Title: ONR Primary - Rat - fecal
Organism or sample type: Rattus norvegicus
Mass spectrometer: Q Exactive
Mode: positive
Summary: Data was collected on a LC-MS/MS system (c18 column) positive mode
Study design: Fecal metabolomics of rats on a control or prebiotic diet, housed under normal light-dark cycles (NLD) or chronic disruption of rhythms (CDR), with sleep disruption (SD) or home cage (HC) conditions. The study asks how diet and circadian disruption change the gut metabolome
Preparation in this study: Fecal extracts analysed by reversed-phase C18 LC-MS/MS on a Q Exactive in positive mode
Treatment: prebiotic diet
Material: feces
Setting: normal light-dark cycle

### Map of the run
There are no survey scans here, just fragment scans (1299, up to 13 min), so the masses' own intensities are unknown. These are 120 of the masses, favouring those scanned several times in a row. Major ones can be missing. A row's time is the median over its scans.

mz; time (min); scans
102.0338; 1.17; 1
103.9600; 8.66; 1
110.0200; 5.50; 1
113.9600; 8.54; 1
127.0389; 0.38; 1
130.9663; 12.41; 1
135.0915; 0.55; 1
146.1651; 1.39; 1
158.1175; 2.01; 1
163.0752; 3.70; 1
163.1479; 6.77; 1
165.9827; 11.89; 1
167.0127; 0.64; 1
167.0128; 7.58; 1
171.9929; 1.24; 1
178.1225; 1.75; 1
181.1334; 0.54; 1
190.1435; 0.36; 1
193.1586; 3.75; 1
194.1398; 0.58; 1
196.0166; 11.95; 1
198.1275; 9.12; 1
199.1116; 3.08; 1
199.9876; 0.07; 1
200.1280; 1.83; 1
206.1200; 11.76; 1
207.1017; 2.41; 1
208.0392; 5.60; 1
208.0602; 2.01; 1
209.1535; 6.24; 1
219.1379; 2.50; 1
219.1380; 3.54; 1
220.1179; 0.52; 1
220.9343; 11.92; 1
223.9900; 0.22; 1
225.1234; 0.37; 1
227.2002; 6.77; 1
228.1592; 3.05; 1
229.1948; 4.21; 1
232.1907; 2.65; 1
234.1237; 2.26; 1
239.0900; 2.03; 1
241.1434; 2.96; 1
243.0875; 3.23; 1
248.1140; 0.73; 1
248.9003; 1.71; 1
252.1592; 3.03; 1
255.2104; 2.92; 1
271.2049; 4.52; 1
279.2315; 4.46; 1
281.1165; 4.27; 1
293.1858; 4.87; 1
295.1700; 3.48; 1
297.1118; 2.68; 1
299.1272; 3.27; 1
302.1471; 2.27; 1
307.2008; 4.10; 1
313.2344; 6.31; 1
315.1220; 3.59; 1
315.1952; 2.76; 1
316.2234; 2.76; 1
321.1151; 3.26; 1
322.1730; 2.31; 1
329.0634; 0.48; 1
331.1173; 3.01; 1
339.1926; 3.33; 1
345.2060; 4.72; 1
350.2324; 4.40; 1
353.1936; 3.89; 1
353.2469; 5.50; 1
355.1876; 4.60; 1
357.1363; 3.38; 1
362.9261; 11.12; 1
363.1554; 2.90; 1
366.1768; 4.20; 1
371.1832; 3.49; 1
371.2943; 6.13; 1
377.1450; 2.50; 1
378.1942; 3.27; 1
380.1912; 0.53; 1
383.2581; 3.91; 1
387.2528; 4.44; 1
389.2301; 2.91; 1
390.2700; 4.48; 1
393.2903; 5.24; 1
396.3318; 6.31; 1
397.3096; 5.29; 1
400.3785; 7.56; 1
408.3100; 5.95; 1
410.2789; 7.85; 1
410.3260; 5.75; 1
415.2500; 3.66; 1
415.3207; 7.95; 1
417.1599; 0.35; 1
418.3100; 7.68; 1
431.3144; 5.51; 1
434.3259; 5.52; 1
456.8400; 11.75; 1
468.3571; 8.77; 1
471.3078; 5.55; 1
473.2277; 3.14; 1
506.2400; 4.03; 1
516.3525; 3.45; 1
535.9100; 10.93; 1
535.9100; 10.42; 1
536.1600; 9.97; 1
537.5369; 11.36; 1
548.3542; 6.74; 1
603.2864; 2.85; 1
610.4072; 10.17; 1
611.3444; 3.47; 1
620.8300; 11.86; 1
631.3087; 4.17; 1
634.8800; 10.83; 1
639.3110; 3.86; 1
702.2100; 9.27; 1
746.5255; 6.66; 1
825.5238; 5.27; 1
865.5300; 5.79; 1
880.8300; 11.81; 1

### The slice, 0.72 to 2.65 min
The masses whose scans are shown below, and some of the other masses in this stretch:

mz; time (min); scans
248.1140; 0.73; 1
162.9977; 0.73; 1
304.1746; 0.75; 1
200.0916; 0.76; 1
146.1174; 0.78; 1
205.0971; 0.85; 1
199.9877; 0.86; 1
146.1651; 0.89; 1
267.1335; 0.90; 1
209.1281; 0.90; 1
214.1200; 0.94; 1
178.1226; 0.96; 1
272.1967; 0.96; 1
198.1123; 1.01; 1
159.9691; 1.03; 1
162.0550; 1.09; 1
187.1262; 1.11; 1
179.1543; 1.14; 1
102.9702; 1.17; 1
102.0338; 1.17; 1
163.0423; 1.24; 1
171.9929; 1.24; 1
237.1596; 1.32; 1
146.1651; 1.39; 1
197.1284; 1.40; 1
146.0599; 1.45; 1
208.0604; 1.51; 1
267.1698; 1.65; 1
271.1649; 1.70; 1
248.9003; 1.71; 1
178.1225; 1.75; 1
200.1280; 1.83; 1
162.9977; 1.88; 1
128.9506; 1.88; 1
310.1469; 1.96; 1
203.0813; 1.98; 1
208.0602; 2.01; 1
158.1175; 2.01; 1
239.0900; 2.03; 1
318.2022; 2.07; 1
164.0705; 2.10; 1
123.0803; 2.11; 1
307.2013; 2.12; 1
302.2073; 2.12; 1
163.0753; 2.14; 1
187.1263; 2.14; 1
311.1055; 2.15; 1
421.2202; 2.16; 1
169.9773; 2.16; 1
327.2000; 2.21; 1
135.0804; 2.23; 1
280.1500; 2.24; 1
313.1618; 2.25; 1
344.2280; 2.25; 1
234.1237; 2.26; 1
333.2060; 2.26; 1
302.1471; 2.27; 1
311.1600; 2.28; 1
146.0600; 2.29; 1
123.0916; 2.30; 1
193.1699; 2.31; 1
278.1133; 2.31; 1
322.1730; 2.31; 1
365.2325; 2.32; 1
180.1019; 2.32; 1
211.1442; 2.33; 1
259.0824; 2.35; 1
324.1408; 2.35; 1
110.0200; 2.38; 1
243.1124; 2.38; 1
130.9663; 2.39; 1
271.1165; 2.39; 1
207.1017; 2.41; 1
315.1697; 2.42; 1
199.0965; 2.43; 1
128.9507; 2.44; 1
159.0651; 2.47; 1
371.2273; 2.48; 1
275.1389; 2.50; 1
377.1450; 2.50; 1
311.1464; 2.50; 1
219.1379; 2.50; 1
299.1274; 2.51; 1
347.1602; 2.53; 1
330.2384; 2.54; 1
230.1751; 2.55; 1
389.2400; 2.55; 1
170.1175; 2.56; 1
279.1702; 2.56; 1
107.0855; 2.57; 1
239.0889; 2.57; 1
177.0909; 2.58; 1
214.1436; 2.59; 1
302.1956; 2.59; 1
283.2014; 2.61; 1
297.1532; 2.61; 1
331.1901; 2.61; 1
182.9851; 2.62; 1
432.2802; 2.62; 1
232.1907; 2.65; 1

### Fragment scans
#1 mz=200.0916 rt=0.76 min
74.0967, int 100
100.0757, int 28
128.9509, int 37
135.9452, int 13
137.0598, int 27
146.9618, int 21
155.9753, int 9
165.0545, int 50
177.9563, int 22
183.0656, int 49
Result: Ion formula C9H14NO4+; adduct and structure open.

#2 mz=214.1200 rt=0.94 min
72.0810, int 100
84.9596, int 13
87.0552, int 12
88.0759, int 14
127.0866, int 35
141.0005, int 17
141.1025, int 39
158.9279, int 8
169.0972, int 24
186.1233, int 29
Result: Low-mass fragments fit 169.0972 C8H13N2O2+, 141.1025 C7H13N2O+, 127.0866 C6H11N2O+, 88.0759 C4H10NO+, 87.0552 C3H7N2O+, 72.0810 C4H10N+.

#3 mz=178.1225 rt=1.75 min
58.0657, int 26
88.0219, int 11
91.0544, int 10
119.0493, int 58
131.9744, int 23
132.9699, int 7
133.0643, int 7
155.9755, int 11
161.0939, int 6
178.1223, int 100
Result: Ion formula C11H16NO+; adduct and structure open. Estimated probability 1.00.
Assigned peaks:
  58.0657 C3H8N+
  91.0544 C7H7+ (C4H9NO lost)
  119.0493 C8H7O+ (C3H9N lost)
  133.0643 C9H9O+ (C2H7N lost)
  178.1223 precursor
Ranked candidates for C11H16NO [M]+:
  trimethyl(phenacyl)azanium, C[N+](C)(C)CC(=O)c1ccccc1 0.23
  (3-formylphenyl)methyl-trimethylazanium, C[N+](C)(C)Cc1cccc(C=O)c1 0.18
  (2-formylphenyl)methyl-trimethylazanium, C[N+](C)(C)Cc1ccccc1C=O 0.17
  (4-formylphenyl)methyl-trimethylazanium, C[N+](C)(C)Cc1ccc(C=O)cc1 0.04
  none of these 0.38

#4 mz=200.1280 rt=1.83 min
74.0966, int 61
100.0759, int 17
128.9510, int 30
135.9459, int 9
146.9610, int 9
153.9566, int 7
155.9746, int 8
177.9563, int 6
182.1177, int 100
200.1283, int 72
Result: Ion formula C10H18NO3+; adduct and structure open. Estimated probability 0.99.
Assigned peaks:
  74.0966 C4H12N+
  100.0759 C5H10NO+
  182.1177 C10H16NO2+ (H2O lost)
  200.1283 precursor

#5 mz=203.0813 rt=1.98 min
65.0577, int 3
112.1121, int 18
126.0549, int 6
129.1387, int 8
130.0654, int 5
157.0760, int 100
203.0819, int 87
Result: C11H11N2O2+; most likely C11H10N2O2 as [M+H]+. No structure assigned. Estimated probability 0.85.
Assigned peaks:
  126.0549 C6H8NO2+ (C5H3N lost)
  130.0654 C9H8N+ (C2H3NO2 lost)
  157.0760 C10H9N2+ (CH2O2 lost)
  203.0819 precursor

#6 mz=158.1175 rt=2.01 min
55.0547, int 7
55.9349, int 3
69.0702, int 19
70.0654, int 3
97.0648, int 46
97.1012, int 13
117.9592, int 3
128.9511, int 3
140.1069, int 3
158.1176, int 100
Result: Ion formula C8H16NO2+; adduct and structure open. Estimated probability 1.00.
Assigned peaks:
  55.0547 C4H7+
  69.0702 C5H9+ (C3H7NO2 lost)
  70.0654 C4H8N+ (C4H8O2 lost)
  97.0648 C6H9O+ (C2H7NO lost)
  97.1012 C7H13+ (CH3NO2 lost)
  140.1069 C8H14NO+ (H2O lost)
  158.1176 precursor

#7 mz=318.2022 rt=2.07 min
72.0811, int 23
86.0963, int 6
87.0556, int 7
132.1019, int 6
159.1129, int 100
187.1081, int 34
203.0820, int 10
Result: C14H28N3O5+; most likely C14H27N3O5 as [M+H]+. No structure assigned. Estimated probability 0.99. Class: Carboxylic acids and derivatives.
Assigned peaks:
  72.0811 C4H10N+
  86.0963 C5H12N+
  87.0556 C3H7N2O+
  132.1019 C6H14NO2+
  159.1129 C7H15N2O2+
  187.1081 C8H15N2O3+
Ranked candidates for C14H27N3O5 [M+H]+:
  Ser-Val-Leu, CC(C)CC(NC(=O)C(NC(=O)C(N)CO)C(C)C)C(=O)O 0.15
  Ser-Val-Ile, CCC(C)C(NC(=O)C(NC(=O)C(N)CO)C(C)C)C(=O)O 0.12
  none of these 0.73

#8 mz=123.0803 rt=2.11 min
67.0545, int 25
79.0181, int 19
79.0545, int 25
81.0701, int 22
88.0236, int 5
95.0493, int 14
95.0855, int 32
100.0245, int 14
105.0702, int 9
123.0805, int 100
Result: Ion formula C8H11O+; adduct and structure open. Estimated probability 1.00.
Assigned peaks:
  67.0545 C5H7+ (C3H4O lost)
  79.0181 C5H3O+ (C3H8 lost)
  79.0545 C6H7+ (C2H4O lost)
  81.0701 C6H9+ (C2H2O lost)
  95.0493 C6H7O+ (C2H4 lost)
  95.0855 C7H11+ (CO lost)
  105.0702 C8H9+ (H2O lost)
  123.0805 precursor

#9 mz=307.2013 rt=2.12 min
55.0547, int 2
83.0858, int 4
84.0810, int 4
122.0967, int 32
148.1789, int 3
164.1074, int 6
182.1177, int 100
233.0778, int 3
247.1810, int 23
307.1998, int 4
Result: C17H27N2O3+; most likely C17H26N2O3 as [M+H]+. No structure assigned. Estimated probability 0.79.
Assigned peaks:
  83.0858 C6H11+
  122.0967 C8H12N+
  164.1074 C10H14NO+
  182.1177 C10H16NO2+
  247.1810 C15H23N2O+ (C2H4O2 lost)
  307.1998 precursor

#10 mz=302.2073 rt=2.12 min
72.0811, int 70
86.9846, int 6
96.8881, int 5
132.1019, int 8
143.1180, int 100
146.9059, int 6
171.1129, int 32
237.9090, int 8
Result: C14H28N3O4+; most likely C14H27N3O4 as [M+H]+. No structure assigned. Estimated probability 0.96.
Assigned peaks:
  72.0811 C4H10N+
  132.1019 C6H14NO2+
  143.1180 C7H15N2O+
  171.1129 C8H15N2O2+
Ranked candidates for C14H27N3O4 [M+H]+:
  Ala-Val-Ile, CCC(C)C(NC(=O)C(NC(=O)C(C)N)C(C)C)C(=O)O 0.17
  Ala-Val-Leu, CC(C)CC(NC(=O)C(NC(=O)C(C)N)C(C)C)C(=O)O 0.12
  none of these 0.71

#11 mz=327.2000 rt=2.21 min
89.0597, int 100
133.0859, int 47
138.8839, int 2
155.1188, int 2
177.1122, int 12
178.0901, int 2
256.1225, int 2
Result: C14H30O8, seen as [M+H]+; assigned to heptaethylene glycol, OCCOCCOCCOCCOCCOCCOCCO. Estimated probability 0.97.
Assigned peaks:
  89.0597 C4H9O2+ (*CCOCCO)
  133.0859 C6H13O3+ (*CCOCCOCCO)
  177.1122 C8H17O4+ (*CCOCCOCCOCCO)
Ranked candidates for C14H30O8 [M+H]+:
  heptaethylene glycol, OCCOCCOCCOCCOCCOCCOCCO 0.97
  none of these 0.03

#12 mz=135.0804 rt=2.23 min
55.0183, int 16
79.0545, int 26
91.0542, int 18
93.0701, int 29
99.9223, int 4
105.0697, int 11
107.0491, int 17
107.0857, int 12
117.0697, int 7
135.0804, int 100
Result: Ion formula C9H11O+; adduct and structure open. Estimated probability 1.00.
Assigned peaks:
  55.0183 C3H3O+ (C6H8 lost)
  79.0545 C6H7+ (C3H4O lost)
  91.0542 C7H7+ (C2H4O lost)
  93.0701 C7H9+ (C2H2O lost)
  105.0697 C8H9+ (CH2O lost)
  107.0491 C7H7O+ (C2H4 lost)
  107.0857 C8H11+ (CO lost)
  117.0697 C9H9+ (H2O lost)
  135.0804 precursor

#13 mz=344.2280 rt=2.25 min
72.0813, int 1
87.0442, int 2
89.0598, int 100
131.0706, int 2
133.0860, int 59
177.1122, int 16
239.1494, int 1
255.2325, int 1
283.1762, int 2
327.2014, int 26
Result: C14H30O8, seen as [M+NH4]+; assigned to heptaethylene glycol, OCCOCCOCCOCCOCCOCCOCCO. Estimated probability 0.96.
Assigned peaks:
  89.0598 C4H9O2+ (*CCOCCO)
  133.0860 C6H13O3+ (*CCOCCOCCO)
  177.1122 C8H17O4+ (*CCOCCOCCOCCO)
  327.2014 C14H31O8+ (NH3 lost)
Ranked candidates for C14H30O8 [M+NH4]+:
  heptaethylene glycol, OCCOCCOCCOCCOCCOCCOCCO 0.96
  none of these 0.04

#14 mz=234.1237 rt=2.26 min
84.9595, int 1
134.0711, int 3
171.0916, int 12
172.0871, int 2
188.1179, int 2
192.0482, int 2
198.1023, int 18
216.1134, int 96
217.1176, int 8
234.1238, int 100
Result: Best ion formula, uncertain: C12H16N3O2+. Estimated probability 0.62.
Assigned peaks:
  171.0916 C11H11N2+ (CH5NO2 lost)
  198.1023 C12H12N3+ (2 H2O lost)
  216.1134 C12H14N3O+ (H2O lost)
  234.1238 precursor

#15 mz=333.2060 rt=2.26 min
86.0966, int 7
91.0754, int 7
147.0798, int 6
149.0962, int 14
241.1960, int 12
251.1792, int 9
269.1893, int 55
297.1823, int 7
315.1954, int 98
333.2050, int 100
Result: C20H29O4+; most likely C20H28O4 as [M+H]+. No structure assigned. Estimated probability 0.93.
Assigned peaks:
  91.0754 C4H11O2+
  147.0798 C10H11O+
  149.0962 C10H13O+
  241.1960 C18H25+ (C2H4O4 lost)
  251.1792 C19H23+
  269.1893 C19H25O+ (CH2O2 + H2O lost)
  315.1954 C20H27O3+ (H2O lost)
  333.2050 precursor

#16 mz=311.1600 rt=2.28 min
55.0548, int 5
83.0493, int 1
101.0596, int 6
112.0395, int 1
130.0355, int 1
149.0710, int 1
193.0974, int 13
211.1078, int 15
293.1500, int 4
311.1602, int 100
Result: Best ion formula, uncertain: C15H23N2O5+. Estimated probability 0.68.
Assigned peaks:
  55.0548 C4H7+
  83.0493 C5H7O+
  101.0596 C5H9O2+
  112.0395 C5H6NO2+
  149.0710 C8H9N2O+
  193.0974 C10H13N2O2+
  211.1078 C10H15N2O3+
  293.1500 C15H21N2O4+ (H2O lost)
  311.1602 precursor
Ranked candidates for C15H22N2O5 [M+H]+:
  5-[[3-(4-carboxybutoxy)-2-pyridinyl]amino]pentanoic acid, O=C(O)CCCCNc1ncccc1OCCCCC(=O)O 0.31
  O=C(O)CCCCN(CCCCC(=O)O)c1ncccc1O (in silico) 0.03
  none of these 0.66

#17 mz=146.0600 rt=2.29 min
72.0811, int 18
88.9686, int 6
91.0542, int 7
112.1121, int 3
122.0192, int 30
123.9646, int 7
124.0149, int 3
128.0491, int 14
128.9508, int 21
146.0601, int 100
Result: Best ion formula, uncertain: C9H8NO+.

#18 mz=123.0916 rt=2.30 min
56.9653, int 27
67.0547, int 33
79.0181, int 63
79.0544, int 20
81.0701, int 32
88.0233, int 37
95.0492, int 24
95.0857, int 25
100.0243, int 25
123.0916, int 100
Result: Best ion formula, uncertain: C7H11N2+. A better scan would help confirm this.

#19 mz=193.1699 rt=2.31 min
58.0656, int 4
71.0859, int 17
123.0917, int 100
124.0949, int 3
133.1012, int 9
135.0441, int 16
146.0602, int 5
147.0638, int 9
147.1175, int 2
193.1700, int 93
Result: Best ion formula, uncertain: C12H21N2+. Estimated probability 0.88.
Assigned peaks:
  58.0656 C3H8N+
  71.0859 C5H11+
  123.0917 C7H11N2+ (C5H10 lost)
  133.1012 C10H13+ (C2H8N2 lost)
  193.1700 precursor

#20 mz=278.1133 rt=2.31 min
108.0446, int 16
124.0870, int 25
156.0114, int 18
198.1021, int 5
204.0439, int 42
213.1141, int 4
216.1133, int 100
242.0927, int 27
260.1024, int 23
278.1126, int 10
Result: Ion formula C13H16N3O4+; adduct and structure open. A better scan would help confirm this. Estimated probability 0.97.
Assigned peaks:
  108.0446 C6H6NO+
  124.0870 C6H10N3+
  198.1021 C12H12N3+ (CH4O4 lost)
  216.1133 C12H14N3O+ (CH2O3 lost)
  242.0927 C13H12N3O2+ (2 H2O lost)
  260.1024 C13H14N3O3+ (H2O lost)
  278.1126 precursor

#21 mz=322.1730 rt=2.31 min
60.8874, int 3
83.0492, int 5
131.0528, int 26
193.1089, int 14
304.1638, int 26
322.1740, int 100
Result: Mass differences fit H2O to 304.1638. Low-mass fragments fit 83.0492 C5H7O+.

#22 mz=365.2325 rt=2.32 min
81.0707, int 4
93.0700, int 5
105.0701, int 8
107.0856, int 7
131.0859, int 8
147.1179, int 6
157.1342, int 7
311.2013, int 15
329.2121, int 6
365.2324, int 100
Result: Mass differences fit 2 H2O to 329.2121, 3 H2O to 311.2013. Low-mass fragments fit 157.1342 C8H17N2O+, 131.0859 C10H11+, 107.0856 C8H11+, 105.0701 C8H9+, 93.0700 C7H9+.

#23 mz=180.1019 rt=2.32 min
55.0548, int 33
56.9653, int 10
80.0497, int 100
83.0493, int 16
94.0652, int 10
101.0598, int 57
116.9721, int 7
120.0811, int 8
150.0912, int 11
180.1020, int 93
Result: Ion formula C10H14NO2+; adduct and structure open. Estimated probability 1.00.
Assigned peaks:
  55.0548 C4H7+
  80.0497 C5H6N+
  83.0493 C5H7O+ (C5H7NO lost)
  94.0652 C6H8N+ (C4H6O2 lost)
  101.0598 C5H9O2+ (C5H5N lost)
  120.0811 C8H10N+ (C2H4O2 lost)
  150.0912 C9H12NO+ (CH2O lost)
  180.1020 precursor
Ranked candidates for C10H14NO2 [M]+:
  carboxybutylpyridinium, O=C(O)CCCC[n+]1ccccc1 0.29
  none of these 0.71

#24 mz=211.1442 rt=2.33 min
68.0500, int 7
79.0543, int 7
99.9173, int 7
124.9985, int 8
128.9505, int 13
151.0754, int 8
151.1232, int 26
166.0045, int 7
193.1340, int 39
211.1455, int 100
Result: C11H19N2O2+; most likely C11H18N2O2 as [M+H]+. No structure assigned. Estimated probability 0.79.
Assigned peaks:
  68.0500 C4H6N+
  79.0543 C6H7+
  151.0754 C9H11O2+ (C2H8N2 lost)
  151.1232 C9H15N2+ (C2H4O2 lost)
  193.1340 C11H17N2O+ (H2O lost)
  211.1455 precursor

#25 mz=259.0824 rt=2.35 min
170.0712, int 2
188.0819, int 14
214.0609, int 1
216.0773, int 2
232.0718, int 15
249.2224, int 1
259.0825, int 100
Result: C12H11N4O3+; most likely C12H10N4O3 as [M+H]+. No structure assigned. Estimated probability 0.98. Class: Pteridines and derivatives.
Assigned peaks:
  170.0712 C10H8N3+ (C2H3NO3 lost)
  188.0819 C10H10N3O+ (C2HNO2 lost)
  214.0609 C11H8N3O2+ (CH3NO lost)
  216.0773 C11H10N3O2+ (HNCO lost)
  232.0718 C11H10N3O3+ (HCN lost)
  259.0825 precursor
Ranked candidates for C12H10N4O3 [M+H]+:
  8-methoxy-7-methyl-1H-benzo[g]pteridine-2,4-dione, COc1cc2nc3[nH]c(=O)[nH]c(=O)c3nc2cc1C 0.10
  11-hydroxylumichrome, Cc1cc2nc3[nH]c(=O)[nH]c(=O)c3nc2cc1CO 0.07
  none of these 0.83

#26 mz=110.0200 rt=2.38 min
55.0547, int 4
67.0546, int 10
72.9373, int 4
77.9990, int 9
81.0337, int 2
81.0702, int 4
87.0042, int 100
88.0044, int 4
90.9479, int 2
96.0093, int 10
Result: Likely inorganic or metal-containing ion. A better scan would help confirm this. Estimated probability 0.90.

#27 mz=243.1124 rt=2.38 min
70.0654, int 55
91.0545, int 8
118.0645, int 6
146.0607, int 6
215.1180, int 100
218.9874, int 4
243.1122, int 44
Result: C14H15N2O2+; most likely C14H14N2O2 as [M+H]+. No structure assigned. Estimated probability 0.85.
Assigned peaks:
  70.0654 C4H8N+
  91.0545 C7H7+
  118.0645 C8H8N+
  146.0607 C9H8NO+ (C5H7NO lost)
  215.1180 C13H15N2O+ (CO lost)
  243.1122 precursor
Ranked candidates:
  O=C1NC(=Cc2ccccc2)C(=O)N2CCCC12 as [M+H]+ 0.41
  cyclo(-L-Phe-D-6-Hyp), O=C1C(Cc2ccccc2)N=C(O)C2(O)CCCN12 as [M+H-H2O]+ 0.10
  O=C1NC(C(O)c2ccccc2)C(=O)N2CCCC12 as [M+H-H2O]+ 0.06
  Penicillatide B, O=C1NC(O)(Cc2ccccc2)C(=O)N2CCCC12 as [M+H-H2O]+ 0.04
  none of these 0.39

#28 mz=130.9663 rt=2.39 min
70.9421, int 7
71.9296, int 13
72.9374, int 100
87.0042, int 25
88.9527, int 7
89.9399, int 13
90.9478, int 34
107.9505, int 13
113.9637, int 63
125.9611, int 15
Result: Likely inorganic or metal-containing ion. Estimated probability 0.80.

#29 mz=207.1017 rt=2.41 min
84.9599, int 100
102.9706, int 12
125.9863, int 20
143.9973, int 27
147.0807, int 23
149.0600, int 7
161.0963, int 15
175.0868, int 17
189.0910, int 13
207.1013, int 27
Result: Probably not a sample metabolite as such: calcium adduct ion, CaC6H19N2O3+. Estimated probability 0.75.

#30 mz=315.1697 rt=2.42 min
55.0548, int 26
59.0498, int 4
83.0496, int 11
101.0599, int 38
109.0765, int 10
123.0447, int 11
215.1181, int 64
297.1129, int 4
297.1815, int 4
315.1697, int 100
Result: Best ion formula, uncertain: C18H23N2O3+. Estimated probability 0.70.
Assigned peaks:
  55.0548 C4H7+
  59.0498 C3H7O+
  83.0496 C5H7O+
  101.0599 C5H9O2+
  109.0765 C6H9N2+
  123.0447 C7H7O2+
  215.1181 C13H15N2O+
  315.1697 precursor

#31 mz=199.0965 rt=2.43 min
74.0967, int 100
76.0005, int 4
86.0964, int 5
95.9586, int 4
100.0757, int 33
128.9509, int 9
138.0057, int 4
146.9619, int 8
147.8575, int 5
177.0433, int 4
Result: Best ion formula, uncertain: C10H15O4+. A better scan would help confirm this. Some main peaks are unassigned, so the spectrum may be mixed.

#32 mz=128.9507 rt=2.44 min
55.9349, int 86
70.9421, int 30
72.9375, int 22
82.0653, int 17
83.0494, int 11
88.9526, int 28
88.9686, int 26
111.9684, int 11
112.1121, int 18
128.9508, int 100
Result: Likely inorganic or metal-containing ion. Estimated probability 0.80.

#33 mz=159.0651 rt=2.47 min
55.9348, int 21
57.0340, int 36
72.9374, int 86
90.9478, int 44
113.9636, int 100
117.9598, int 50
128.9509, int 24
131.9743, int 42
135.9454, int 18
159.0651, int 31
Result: Best ion formula, uncertain: C7H11O4+. A better scan would help confirm this. Some main peaks are unassigned, so the spectrum may be mixed.

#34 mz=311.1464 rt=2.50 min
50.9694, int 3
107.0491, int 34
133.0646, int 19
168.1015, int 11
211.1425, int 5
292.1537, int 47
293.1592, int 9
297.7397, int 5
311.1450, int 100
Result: Best ion formula, uncertain: C14H24NaO6+. A better scan would help confirm this.

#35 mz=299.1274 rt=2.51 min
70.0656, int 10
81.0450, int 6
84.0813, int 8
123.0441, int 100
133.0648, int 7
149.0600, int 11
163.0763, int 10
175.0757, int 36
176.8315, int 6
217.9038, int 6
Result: Low-mass fragments fit 123.0441 C7H7O2+, 84.0813 C5H10N+, 81.0450 C4H5N2+, 70.0656 C4H8N+.

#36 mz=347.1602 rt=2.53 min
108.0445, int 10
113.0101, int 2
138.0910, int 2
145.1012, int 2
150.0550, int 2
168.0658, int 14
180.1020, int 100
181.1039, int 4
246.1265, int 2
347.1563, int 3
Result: Best ion formula, uncertain: C18H23N2O5+. A better scan would help confirm this. Estimated probability 0.81.
Assigned peaks:
  108.0445 C6H6NO+
  168.0658 C8H10NO3+
  180.1020 C10H14NO2+
  347.1563 precursor

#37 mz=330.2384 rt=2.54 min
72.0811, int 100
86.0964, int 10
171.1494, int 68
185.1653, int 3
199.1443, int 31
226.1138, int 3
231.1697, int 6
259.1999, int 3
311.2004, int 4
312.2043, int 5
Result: C16H32N3O4+; most likely C16H31N3O4 as [M+H]+. No structure assigned. Estimated probability 0.98.
Assigned peaks:
  72.0811 C4H10N+
  86.0964 C5H12N+
  171.1494 C9H19N2O+
  199.1443 C10H19N2O2+
  231.1697 C11H23N2O3+ (C5H9NO lost)
Ranked candidates for C16H31N3O4 [M+H]+:
  Val-Val-Leu, CC(C)CC(NC(=O)C(NC(=O)C(N)C(C)C)C(C)C)C(=O)O 0.29
  Val-Val-Ile, CCC(C)C(NC(=O)C(NC(=O)C(N)C(C)C)C(C)C)C(=O)O 0.18
  none of these 0.53

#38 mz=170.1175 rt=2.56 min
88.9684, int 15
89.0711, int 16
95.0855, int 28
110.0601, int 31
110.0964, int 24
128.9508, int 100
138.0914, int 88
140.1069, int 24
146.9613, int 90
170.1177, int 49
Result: C9H16NO2+; most likely C9H15NO2 as [M+H]+. No structure assigned.

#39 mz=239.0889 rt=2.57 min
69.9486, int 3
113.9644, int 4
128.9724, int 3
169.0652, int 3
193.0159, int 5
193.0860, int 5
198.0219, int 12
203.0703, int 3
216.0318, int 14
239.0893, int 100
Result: Best ion formula, uncertain: C10H16NaO5+. Another ion of the same compound would help confirm this.

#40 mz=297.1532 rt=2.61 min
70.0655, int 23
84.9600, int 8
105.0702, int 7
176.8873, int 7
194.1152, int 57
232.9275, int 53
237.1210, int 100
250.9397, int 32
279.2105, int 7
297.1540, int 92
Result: Low-mass fragments fit 105.0702 C8H9+, 70.0655 C4H8N+.

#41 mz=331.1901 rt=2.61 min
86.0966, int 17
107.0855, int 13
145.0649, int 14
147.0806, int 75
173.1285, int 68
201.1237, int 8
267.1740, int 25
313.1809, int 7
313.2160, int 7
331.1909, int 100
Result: Mass differences fit CH2O2 + H2O to 267.1740. Low-mass fragments fit 173.1285 C8H17N2O2+, 107.0855 C8H11+, 86.0966 C5H12N+.

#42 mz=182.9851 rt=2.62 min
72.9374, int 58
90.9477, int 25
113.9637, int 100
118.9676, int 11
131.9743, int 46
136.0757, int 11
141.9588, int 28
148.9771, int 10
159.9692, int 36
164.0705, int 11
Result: Likely inorganic or metal-containing ion. Estimated probability 0.80.

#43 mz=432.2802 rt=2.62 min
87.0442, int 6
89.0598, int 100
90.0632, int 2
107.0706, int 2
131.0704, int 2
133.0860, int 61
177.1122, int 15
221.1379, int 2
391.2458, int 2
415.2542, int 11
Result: Likely Nonaethylene glycol, OCCOCCOCCOCCOCCOCCOCCOCCOCCO (C18H38O10, [M+NH4]+). Estimated probability 0.88.
Assigned peaks:
  87.0442 C4H7O2+
  89.0598 C4H9O2+ (*CCOCCO)
  133.0860 C6H13O3+ (*CCOCCOCCO)
  177.1122 C8H17O4+ (*CCOCCOCCOCCO)
  415.2542 C18H39O10+ (NH3 lost)
Ranked candidates for C18H38O10 [M+NH4]+:
  Nonaethylene glycol, OCCOCCOCCOCCOCCOCCOCCOCCOCCO 0.88
  none of these 0.12

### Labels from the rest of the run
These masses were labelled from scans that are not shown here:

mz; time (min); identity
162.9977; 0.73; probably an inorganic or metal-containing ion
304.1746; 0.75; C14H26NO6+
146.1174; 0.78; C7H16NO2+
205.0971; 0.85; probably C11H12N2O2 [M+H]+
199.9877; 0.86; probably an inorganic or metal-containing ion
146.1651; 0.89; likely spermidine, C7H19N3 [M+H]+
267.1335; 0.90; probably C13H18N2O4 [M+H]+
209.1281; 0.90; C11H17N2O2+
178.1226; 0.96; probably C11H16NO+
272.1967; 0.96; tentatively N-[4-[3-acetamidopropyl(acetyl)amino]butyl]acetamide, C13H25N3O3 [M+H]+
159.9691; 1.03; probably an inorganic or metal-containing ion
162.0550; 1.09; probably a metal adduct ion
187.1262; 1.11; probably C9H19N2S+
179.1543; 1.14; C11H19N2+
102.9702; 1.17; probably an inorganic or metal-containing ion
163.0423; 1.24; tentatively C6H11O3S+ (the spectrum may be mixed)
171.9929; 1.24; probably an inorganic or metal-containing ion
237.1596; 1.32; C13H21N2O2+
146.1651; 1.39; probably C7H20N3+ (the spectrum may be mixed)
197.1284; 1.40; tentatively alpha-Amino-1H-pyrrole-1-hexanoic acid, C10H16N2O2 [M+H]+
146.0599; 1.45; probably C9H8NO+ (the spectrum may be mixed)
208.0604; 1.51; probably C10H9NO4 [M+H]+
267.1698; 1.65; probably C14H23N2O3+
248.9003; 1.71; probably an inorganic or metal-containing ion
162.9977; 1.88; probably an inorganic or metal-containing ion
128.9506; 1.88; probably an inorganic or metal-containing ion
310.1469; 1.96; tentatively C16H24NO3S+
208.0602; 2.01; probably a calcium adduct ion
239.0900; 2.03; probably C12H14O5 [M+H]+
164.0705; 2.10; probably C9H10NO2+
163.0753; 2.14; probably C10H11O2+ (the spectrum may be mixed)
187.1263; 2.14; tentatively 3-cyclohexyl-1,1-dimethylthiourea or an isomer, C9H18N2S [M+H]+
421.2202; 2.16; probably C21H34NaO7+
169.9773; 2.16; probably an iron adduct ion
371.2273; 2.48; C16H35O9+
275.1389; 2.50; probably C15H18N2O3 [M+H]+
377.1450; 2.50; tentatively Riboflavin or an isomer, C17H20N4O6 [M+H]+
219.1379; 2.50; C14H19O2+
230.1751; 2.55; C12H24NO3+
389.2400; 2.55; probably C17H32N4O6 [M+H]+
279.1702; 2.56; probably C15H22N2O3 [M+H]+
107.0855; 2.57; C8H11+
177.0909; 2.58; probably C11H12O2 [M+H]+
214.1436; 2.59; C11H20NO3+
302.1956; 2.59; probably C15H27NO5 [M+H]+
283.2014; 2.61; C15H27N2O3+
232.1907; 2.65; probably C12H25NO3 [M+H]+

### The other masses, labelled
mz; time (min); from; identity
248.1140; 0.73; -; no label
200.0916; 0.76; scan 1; probably C9H14NO4+
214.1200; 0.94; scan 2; no label
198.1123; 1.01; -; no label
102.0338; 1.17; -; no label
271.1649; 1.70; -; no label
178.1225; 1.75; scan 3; C11H16NO+
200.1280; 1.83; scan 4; C10H18NO3+
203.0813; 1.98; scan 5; probably C11H10N2O2 [M+H]+
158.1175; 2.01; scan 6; C8H16NO2+
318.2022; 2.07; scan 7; probably C14H27N3O5 [M+H]+
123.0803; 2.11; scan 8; C8H11O+
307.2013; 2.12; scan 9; probably C17H26N2O3 [M+H]+
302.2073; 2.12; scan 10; probably C14H27N3O4 [M+H]+
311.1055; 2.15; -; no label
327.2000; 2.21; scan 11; heptaethylene glycol, C14H30O8 [M+H]+, usually a lab contaminant
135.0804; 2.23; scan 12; C9H11O+
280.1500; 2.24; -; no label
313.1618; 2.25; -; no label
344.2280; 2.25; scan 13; heptaethylene glycol, C14H30O8 [M+NH4]+, usually a lab contaminant
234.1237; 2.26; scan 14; tentatively C12H16N3O2+
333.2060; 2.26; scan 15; probably C20H28O4 [M+H]+
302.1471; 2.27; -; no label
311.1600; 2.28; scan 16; tentatively C15H23N2O5+
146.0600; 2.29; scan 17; tentatively C9H8NO+
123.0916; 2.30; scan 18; tentatively C7H11N2+
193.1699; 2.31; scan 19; tentatively C12H21N2+
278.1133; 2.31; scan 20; probably C13H16N3O4+
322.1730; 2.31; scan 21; no label
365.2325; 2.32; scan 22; no label
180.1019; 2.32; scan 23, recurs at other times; C10H14NO2+ (perhaps background, or a peak's tail)
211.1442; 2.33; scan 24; probably C11H18N2O2 [M+H]+
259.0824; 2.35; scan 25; probably C12H10N4O3 [M+H]+
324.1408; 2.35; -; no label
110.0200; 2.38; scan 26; probably an inorganic or metal-containing ion
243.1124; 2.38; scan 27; probably C14H14N2O2 [M+H]+
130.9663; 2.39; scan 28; probably an inorganic or metal-containing ion
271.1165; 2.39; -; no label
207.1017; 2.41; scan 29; probably a calcium adduct ion
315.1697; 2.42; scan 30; tentatively C18H23N2O3+
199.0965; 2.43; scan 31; tentatively C10H15O4+ (the spectrum may be mixed)
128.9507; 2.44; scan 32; probably an inorganic or metal-containing ion
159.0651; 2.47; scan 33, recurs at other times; tentatively C7H11O4+ (the spectrum may be mixed) (perhaps background, or a peak's tail)
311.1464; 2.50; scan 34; tentatively C14H24NaO6+
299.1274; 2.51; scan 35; no label
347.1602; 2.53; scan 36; tentatively C18H23N2O5+
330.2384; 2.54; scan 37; probably C16H31N3O4 [M+H]+
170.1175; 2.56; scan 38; probably C9H15NO2 [M+H]+
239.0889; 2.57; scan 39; tentatively C10H16NaO5+
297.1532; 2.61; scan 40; no label
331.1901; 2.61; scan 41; no label
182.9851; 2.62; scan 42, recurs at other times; probably an inorganic or metal-containing ion (perhaps background, or a peak's tail)
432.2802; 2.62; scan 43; likely Nonaethylene glycol, C18H38O10 [M+NH4]+, usually a lab contaminant